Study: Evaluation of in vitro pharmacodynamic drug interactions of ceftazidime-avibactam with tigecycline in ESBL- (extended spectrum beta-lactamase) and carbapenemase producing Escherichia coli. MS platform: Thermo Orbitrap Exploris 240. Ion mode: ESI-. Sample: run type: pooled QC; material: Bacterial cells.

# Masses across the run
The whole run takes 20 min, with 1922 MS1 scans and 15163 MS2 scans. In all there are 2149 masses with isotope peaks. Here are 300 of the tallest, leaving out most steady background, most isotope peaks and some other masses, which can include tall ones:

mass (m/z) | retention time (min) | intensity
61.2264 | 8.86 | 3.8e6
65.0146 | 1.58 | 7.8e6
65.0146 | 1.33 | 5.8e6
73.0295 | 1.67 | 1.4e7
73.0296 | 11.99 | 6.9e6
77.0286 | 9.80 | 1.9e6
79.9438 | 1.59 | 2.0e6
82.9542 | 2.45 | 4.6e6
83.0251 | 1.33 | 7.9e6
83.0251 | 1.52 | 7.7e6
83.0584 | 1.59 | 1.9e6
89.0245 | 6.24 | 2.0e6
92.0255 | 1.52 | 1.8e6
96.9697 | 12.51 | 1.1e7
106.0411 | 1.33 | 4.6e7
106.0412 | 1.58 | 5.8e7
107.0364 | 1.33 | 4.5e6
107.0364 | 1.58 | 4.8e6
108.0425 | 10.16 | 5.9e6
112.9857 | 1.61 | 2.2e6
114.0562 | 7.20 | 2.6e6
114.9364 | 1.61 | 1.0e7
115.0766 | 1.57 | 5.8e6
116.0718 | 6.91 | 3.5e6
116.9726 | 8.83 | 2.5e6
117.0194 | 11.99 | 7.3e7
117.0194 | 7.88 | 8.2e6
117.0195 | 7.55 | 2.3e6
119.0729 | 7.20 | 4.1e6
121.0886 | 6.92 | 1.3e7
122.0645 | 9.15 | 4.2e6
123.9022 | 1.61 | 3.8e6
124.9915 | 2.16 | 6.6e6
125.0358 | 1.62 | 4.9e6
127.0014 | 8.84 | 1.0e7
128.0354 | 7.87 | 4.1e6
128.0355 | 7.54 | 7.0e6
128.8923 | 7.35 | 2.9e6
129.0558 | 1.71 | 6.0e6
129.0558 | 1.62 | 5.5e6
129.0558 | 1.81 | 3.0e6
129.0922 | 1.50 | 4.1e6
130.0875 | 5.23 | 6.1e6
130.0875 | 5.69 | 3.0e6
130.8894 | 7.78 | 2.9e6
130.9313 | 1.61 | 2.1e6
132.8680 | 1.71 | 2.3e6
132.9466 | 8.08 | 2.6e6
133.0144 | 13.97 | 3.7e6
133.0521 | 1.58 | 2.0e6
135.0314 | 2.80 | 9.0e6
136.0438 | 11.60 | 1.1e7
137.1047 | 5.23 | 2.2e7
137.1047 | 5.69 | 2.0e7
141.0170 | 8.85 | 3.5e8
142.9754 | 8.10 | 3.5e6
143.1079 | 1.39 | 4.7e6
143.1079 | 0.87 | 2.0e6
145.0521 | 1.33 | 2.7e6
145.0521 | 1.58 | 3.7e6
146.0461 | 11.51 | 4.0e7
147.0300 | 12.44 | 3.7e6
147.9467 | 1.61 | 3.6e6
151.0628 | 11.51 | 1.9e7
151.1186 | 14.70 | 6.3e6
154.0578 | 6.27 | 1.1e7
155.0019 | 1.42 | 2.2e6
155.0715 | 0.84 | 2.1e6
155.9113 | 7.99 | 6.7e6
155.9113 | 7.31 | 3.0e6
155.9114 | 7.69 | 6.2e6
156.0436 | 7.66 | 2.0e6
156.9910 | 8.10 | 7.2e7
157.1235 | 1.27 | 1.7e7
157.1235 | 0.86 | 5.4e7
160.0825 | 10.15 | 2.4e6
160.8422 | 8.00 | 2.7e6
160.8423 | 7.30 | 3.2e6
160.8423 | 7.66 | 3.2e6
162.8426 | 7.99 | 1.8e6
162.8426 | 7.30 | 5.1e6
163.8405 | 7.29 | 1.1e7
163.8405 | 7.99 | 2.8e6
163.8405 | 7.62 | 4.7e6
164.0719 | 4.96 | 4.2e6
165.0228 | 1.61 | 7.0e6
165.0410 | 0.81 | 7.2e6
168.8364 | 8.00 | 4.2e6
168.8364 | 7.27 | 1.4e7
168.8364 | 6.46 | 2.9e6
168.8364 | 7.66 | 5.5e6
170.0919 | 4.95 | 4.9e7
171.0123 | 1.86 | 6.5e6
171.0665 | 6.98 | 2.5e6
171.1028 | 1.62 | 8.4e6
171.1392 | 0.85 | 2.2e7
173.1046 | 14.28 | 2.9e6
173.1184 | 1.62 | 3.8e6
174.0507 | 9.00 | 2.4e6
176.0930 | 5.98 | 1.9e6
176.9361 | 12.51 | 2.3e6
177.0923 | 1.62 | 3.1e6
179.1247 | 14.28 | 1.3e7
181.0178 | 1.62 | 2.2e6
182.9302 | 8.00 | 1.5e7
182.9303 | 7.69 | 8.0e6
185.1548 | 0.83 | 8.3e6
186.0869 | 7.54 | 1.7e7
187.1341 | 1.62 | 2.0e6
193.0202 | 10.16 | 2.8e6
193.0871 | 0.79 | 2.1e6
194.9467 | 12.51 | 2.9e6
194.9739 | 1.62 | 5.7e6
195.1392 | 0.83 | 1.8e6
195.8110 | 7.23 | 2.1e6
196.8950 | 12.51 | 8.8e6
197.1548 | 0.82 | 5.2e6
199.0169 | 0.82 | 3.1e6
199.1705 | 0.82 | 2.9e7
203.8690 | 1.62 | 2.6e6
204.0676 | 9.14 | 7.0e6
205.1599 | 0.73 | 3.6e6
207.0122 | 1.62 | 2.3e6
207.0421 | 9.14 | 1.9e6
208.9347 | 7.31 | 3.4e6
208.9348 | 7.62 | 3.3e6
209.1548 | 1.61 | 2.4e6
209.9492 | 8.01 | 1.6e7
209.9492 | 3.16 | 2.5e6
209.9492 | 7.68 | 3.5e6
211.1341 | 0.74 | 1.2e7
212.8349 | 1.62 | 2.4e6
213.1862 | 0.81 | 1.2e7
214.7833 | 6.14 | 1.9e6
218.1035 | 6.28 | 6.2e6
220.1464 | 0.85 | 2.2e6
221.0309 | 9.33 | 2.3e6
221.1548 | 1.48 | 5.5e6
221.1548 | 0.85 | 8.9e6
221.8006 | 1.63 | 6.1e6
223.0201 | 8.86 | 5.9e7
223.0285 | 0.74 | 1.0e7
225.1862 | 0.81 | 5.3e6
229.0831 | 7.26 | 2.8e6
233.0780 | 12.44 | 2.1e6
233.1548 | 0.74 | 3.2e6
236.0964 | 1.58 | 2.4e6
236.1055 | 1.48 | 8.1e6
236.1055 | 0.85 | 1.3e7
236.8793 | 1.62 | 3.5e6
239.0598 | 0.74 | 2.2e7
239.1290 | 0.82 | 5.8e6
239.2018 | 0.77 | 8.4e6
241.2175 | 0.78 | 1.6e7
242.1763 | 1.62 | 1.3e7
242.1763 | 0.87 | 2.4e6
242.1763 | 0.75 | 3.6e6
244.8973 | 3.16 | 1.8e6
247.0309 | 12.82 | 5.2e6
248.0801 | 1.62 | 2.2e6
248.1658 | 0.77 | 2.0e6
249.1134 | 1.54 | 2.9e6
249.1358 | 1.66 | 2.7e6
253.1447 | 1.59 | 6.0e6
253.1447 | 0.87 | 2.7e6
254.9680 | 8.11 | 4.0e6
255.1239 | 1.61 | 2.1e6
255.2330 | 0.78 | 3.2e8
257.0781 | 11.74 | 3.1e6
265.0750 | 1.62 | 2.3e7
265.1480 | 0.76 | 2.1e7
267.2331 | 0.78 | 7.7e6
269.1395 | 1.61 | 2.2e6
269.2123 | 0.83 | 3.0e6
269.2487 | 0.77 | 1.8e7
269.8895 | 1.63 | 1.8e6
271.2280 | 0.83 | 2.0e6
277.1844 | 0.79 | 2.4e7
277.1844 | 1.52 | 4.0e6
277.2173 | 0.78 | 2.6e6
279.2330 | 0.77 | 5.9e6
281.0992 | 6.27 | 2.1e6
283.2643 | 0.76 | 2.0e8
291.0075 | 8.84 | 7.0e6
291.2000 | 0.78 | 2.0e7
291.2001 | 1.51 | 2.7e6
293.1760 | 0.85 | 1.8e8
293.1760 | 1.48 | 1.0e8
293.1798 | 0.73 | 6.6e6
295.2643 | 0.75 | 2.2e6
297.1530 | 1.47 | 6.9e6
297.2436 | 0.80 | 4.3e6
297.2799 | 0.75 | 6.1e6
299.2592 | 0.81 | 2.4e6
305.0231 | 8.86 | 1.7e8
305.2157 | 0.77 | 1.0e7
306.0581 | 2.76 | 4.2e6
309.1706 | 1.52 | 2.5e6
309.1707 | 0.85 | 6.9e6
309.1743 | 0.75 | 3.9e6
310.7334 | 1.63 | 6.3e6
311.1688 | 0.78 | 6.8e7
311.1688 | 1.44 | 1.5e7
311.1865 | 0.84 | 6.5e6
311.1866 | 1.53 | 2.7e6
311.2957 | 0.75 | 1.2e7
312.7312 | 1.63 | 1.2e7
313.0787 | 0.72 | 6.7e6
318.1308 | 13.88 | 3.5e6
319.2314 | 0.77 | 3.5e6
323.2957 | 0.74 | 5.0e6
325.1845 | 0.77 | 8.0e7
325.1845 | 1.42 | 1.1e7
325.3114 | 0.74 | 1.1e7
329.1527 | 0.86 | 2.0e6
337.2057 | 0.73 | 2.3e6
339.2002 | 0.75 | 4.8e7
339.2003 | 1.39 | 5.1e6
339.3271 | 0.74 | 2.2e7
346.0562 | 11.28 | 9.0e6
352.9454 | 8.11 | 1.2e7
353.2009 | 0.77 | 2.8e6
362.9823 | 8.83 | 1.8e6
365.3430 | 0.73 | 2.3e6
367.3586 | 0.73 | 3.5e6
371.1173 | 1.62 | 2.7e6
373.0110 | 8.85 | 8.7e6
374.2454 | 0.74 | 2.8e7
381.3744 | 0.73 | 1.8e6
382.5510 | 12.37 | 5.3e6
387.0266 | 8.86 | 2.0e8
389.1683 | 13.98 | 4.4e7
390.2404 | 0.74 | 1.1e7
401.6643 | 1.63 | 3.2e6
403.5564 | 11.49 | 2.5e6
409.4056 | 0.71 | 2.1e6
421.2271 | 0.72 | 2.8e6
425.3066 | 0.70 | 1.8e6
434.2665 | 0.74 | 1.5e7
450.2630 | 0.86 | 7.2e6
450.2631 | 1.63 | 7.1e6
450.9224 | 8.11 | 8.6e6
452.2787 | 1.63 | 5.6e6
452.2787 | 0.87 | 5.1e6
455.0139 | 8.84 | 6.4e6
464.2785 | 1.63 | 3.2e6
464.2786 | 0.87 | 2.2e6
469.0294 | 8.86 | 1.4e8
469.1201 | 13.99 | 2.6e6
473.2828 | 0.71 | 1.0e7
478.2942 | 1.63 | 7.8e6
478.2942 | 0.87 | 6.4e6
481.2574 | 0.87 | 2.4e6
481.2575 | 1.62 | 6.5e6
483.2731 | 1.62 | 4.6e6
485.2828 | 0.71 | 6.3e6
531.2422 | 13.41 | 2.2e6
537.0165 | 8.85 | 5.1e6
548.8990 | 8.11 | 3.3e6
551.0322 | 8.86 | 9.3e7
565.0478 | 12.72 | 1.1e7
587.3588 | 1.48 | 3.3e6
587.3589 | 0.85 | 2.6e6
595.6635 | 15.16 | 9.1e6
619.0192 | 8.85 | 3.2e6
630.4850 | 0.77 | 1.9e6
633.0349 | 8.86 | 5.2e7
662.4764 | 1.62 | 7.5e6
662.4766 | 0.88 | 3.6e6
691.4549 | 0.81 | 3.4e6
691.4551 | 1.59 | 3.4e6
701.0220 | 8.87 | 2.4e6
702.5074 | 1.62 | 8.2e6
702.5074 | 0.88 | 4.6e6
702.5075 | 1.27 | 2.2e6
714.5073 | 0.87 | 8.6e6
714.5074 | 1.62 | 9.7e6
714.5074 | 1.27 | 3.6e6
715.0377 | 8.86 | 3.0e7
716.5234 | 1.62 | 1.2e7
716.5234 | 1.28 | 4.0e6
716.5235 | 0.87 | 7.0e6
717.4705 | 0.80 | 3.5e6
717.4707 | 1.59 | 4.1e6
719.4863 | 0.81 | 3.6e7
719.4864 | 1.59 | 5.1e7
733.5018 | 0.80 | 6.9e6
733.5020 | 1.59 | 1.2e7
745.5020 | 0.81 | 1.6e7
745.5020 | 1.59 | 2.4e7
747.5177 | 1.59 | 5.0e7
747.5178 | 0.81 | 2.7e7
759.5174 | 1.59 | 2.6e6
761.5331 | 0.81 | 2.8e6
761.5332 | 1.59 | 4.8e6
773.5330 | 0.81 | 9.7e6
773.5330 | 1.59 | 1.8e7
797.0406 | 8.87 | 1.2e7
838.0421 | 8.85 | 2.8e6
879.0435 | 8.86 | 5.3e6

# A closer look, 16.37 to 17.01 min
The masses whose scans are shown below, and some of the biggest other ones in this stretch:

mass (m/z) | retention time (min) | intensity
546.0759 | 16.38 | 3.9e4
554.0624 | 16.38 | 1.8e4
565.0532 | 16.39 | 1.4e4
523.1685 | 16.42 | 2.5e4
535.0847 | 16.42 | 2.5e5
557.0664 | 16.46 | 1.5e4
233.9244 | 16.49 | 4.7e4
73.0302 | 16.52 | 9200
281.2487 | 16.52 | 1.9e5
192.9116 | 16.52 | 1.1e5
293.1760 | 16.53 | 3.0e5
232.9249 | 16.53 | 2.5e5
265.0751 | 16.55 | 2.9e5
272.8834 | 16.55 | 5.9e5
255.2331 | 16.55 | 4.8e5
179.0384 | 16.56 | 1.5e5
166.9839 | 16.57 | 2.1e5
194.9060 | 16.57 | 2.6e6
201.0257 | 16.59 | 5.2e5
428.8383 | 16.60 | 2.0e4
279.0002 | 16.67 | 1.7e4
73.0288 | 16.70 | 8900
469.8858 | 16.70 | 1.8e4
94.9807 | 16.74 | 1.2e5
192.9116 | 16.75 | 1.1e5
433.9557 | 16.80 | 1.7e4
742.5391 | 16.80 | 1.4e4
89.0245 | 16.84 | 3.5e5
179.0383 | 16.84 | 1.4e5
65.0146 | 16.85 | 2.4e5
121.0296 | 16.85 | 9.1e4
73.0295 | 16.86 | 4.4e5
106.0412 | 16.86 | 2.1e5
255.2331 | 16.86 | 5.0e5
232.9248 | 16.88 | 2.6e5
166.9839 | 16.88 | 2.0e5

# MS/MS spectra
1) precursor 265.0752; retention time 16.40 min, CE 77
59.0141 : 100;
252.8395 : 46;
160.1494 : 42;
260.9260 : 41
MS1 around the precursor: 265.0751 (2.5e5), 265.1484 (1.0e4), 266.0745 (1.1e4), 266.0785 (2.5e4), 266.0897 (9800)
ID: Ion formula probably C10H17O6S-. Some main peaks are unassigned, so the spectrum may be mixed.

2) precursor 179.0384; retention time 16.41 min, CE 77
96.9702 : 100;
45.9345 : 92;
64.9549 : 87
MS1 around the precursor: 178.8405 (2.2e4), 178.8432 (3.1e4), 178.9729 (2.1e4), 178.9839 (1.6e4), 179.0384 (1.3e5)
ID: Ion formula probably C6H11O4S-. This scan alone may not settle the call. Some main peaks are unassigned, so the spectrum may be mixed.

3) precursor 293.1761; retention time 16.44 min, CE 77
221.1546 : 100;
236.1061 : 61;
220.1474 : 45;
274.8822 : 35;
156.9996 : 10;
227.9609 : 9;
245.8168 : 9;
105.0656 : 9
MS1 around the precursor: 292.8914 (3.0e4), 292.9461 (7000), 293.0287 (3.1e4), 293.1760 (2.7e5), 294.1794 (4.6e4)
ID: Formula candidates: C17H25O4-, score 0.85.

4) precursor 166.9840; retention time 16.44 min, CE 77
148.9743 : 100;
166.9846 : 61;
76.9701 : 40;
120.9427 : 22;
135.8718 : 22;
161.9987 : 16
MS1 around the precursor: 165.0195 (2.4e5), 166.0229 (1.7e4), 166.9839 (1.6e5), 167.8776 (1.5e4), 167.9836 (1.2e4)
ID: Likely inorganic or metal-containing ion. Confidence 0.65.

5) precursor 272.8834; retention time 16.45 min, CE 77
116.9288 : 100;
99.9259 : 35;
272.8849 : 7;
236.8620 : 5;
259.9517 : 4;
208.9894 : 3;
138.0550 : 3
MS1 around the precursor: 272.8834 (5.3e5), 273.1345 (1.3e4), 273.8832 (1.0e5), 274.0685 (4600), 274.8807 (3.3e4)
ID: Likely inorganic or metal-containing ion. This scan alone may not settle the call. Confidence 0.78.

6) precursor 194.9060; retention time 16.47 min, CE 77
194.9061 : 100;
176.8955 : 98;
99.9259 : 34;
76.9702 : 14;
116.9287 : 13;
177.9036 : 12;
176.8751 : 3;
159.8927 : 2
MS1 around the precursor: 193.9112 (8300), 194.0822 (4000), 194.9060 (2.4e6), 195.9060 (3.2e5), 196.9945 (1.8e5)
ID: Likely inorganic or metal-containing ion. Confidence 0.80.

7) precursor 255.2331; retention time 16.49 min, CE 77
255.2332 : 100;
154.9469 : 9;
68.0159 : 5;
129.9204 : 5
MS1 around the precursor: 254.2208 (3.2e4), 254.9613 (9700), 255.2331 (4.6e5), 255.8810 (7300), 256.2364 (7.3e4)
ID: The ion is C16H31O2-.

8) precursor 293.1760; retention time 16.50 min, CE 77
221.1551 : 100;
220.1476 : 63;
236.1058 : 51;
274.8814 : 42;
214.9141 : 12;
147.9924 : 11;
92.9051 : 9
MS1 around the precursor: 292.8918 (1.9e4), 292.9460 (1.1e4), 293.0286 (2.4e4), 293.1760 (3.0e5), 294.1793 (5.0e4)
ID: Formula candidates: C17H25O4-, score 0.82.

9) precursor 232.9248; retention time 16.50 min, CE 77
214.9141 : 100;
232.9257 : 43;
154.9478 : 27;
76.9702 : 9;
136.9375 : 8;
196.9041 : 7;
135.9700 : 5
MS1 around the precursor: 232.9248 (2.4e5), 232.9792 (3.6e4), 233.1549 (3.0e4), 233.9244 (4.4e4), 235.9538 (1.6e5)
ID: Likely inorganic or metal-containing ion. Confidence 0.80.

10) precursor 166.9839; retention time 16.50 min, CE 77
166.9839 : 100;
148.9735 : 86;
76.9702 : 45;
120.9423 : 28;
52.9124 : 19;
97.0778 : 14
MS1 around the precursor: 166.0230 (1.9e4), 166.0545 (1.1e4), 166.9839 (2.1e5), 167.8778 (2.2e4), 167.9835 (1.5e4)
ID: Likely inorganic or metal-containing ion. Confidence 0.65.

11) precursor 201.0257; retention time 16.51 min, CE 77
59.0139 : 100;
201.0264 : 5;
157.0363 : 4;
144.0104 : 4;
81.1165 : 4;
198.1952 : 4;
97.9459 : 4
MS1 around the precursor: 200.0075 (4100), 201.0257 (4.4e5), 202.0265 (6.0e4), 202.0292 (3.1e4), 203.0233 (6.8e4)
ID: Formula candidates: C5H13O4S2-, score 0.13.

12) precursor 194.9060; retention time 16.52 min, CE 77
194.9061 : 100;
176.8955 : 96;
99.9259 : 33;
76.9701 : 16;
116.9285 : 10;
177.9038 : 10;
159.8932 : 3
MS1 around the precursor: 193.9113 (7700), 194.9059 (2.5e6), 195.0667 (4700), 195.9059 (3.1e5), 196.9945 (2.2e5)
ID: Likely inorganic or metal-containing ion. Confidence 0.80.

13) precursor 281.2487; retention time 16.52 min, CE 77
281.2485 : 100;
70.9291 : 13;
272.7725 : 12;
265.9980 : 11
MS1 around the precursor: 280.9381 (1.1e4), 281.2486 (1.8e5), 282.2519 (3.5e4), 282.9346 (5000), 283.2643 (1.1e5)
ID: The ion is C18H33O2-.

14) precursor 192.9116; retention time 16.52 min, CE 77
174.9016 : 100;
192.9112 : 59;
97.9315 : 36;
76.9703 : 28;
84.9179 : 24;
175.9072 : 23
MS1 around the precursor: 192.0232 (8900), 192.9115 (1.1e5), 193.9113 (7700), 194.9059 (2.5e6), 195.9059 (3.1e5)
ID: Likely inorganic or metal-containing ion. Confidence 0.65.

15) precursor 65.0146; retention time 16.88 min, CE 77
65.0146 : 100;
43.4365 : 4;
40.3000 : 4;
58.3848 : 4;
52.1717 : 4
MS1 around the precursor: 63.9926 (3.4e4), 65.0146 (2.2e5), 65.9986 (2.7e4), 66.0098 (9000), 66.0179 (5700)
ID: Ion formula probably C3HN2-. This scan alone may not settle the call.

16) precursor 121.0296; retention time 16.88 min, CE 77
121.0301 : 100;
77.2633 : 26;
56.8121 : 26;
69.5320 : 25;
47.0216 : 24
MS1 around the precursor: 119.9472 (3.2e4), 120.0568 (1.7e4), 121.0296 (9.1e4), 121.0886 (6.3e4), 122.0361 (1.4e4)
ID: The ion is C7H5O2-. This scan alone may not settle the call.

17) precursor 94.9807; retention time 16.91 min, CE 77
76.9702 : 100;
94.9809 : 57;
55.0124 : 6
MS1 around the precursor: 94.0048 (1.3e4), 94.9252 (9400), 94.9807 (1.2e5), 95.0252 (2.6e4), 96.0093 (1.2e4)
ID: The ion is CH3O3S-. This scan alone may not settle the call. Confidence 0.98.
Chance of each structure for CH4O3S [M-H]-:
- 26% Methanesulfonic acid, CS(=O)(=O)O
- 4% C=S(=O)(O)O
- 70% other
Peak assignments:
- m/z 94.9809 CH3O3S- (precursor)
- m/z 76.9702 CHO2S-

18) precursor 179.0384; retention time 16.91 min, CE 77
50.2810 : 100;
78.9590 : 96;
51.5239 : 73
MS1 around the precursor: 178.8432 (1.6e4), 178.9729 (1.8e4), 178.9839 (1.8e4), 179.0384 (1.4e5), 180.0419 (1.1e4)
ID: Ion formula probably C6H11O4S-. This scan alone may not settle the call. Some main peaks are unassigned, so the spectrum may be mixed.

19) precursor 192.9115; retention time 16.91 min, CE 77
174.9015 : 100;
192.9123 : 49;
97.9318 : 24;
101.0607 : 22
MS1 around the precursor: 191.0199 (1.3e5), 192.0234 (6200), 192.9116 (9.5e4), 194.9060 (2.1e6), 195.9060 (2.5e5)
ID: Likely inorganic or metal-containing ion. This scan alone may not settle the call. Confidence 0.78.

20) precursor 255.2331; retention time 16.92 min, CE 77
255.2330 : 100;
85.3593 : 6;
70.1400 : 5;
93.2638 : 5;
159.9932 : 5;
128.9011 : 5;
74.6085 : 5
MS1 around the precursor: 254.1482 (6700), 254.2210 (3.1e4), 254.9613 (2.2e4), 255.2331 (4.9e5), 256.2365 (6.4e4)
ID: The ion is C16H31O2-. This scan alone may not settle the call.

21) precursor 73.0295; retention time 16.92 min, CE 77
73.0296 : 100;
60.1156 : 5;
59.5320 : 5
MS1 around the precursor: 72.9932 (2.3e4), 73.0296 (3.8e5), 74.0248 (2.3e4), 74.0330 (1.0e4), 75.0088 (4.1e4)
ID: The ion is C3H5O2-. This scan alone may not settle the call.

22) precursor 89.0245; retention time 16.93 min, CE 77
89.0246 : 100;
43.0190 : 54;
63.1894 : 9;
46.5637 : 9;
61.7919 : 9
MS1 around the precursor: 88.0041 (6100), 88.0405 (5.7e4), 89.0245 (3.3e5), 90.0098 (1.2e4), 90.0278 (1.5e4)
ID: The ion is C3H5O3-. This scan alone may not settle the call. Confidence 0.98.
Peak assignments:
- m/z 89.0246 C3H5O3- (precursor)
- m/z 43.0190 C2H3O-

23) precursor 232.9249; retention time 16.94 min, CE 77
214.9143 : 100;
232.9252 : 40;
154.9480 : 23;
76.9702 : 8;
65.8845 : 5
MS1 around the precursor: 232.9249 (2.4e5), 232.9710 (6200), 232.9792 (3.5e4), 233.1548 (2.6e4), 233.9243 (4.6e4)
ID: Likely inorganic or metal-containing ion. Confidence 0.80.

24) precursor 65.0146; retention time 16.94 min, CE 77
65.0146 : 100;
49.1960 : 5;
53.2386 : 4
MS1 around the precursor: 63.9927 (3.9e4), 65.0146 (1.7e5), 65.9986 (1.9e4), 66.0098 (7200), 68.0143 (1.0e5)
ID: The ion is C3HN2-. This scan alone may not settle the call.

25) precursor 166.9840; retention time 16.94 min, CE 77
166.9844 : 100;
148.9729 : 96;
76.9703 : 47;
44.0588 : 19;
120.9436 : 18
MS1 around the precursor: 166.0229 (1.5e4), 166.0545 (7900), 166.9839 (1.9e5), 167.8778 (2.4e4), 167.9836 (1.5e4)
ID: Likely inorganic or metal-containing ion. Confidence 0.80.

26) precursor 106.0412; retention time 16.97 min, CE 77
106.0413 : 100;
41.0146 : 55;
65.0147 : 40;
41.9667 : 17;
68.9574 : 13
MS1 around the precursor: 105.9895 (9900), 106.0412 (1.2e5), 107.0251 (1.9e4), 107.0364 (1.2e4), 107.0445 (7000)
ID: Ion C5H4N3-, likely [M-H]- of C5H5N3; structure open. Confidence 0.89.
Peak assignments:
- m/z 106.0413 C5H4N3- (precursor)
- m/z 65.0147 C3HN2-

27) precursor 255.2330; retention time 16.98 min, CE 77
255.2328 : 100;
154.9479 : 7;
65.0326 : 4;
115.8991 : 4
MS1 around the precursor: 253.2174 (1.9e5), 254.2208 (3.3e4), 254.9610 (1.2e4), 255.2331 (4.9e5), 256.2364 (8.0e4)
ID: The ion is C16H31O2-.

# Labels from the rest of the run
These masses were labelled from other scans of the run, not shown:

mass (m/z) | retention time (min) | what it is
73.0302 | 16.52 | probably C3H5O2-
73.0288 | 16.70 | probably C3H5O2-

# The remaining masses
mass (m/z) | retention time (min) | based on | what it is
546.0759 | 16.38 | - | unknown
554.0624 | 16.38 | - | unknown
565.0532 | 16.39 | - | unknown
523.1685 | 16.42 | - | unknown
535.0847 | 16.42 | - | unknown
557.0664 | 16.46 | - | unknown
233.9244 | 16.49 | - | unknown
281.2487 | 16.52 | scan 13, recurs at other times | probably C18H33O2- (perhaps background, or a peak's tail)
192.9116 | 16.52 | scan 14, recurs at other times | probably an inorganic or metal-containing ion (perhaps background, or a peak's tail)
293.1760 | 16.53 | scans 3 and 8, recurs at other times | unknown (perhaps background, or a peak's tail)
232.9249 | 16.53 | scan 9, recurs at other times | probably an inorganic or metal-containing ion (perhaps background, or a peak's tail)
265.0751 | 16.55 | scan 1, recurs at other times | tentatively C10H17O6S- (the spectrum may be mixed) (perhaps background, or a peak's tail)
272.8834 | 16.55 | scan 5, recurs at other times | probably an inorganic or metal-containing ion (perhaps background, or a peak's tail)
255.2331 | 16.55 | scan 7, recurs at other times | probably C16H31O2- (perhaps background, or a peak's tail)
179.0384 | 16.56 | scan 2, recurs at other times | tentatively C6H11O4S- (the spectrum may be mixed) (perhaps background, or a peak's tail)
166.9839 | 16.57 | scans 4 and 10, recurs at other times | probably an inorganic or metal-containing ion (perhaps background, or a peak's tail)
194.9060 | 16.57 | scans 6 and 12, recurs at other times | probably an inorganic or metal-containing ion (perhaps background, or a peak's tail)
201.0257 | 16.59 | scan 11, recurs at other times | unknown (perhaps background, or a peak's tail)
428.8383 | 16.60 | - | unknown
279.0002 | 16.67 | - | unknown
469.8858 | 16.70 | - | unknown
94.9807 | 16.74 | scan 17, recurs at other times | probably CH3O3S- (perhaps background, or a peak's tail)
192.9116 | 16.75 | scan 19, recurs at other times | probably an inorganic or metal-containing ion (perhaps background, or a peak's tail)
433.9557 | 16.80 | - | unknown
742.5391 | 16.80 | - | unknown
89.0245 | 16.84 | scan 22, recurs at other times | probably C3H5O3- (perhaps background, or a peak's tail)
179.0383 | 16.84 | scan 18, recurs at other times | tentatively C6H11O4S- (the spectrum may be mixed) (perhaps background, or a peak's tail)
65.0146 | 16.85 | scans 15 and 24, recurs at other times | tentatively C3HN2- (perhaps background, or a peak's tail)
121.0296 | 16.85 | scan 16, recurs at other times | probably C7H5O2- (perhaps background, or a peak's tail)
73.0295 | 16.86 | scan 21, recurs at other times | probably C3H5O2- (perhaps background, or a peak's tail)
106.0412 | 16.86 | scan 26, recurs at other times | probably C5H5N3 [M-H]- (perhaps background, or a peak's tail)
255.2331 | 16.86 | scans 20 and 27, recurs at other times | probably C16H31O2- (perhaps background, or a peak's tail)
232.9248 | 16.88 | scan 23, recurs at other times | probably an inorganic or metal-containing ion (perhaps background, or a peak's tail)
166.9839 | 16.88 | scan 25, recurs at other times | probably an inorganic or metal-containing ion (perhaps background, or a peak's tail)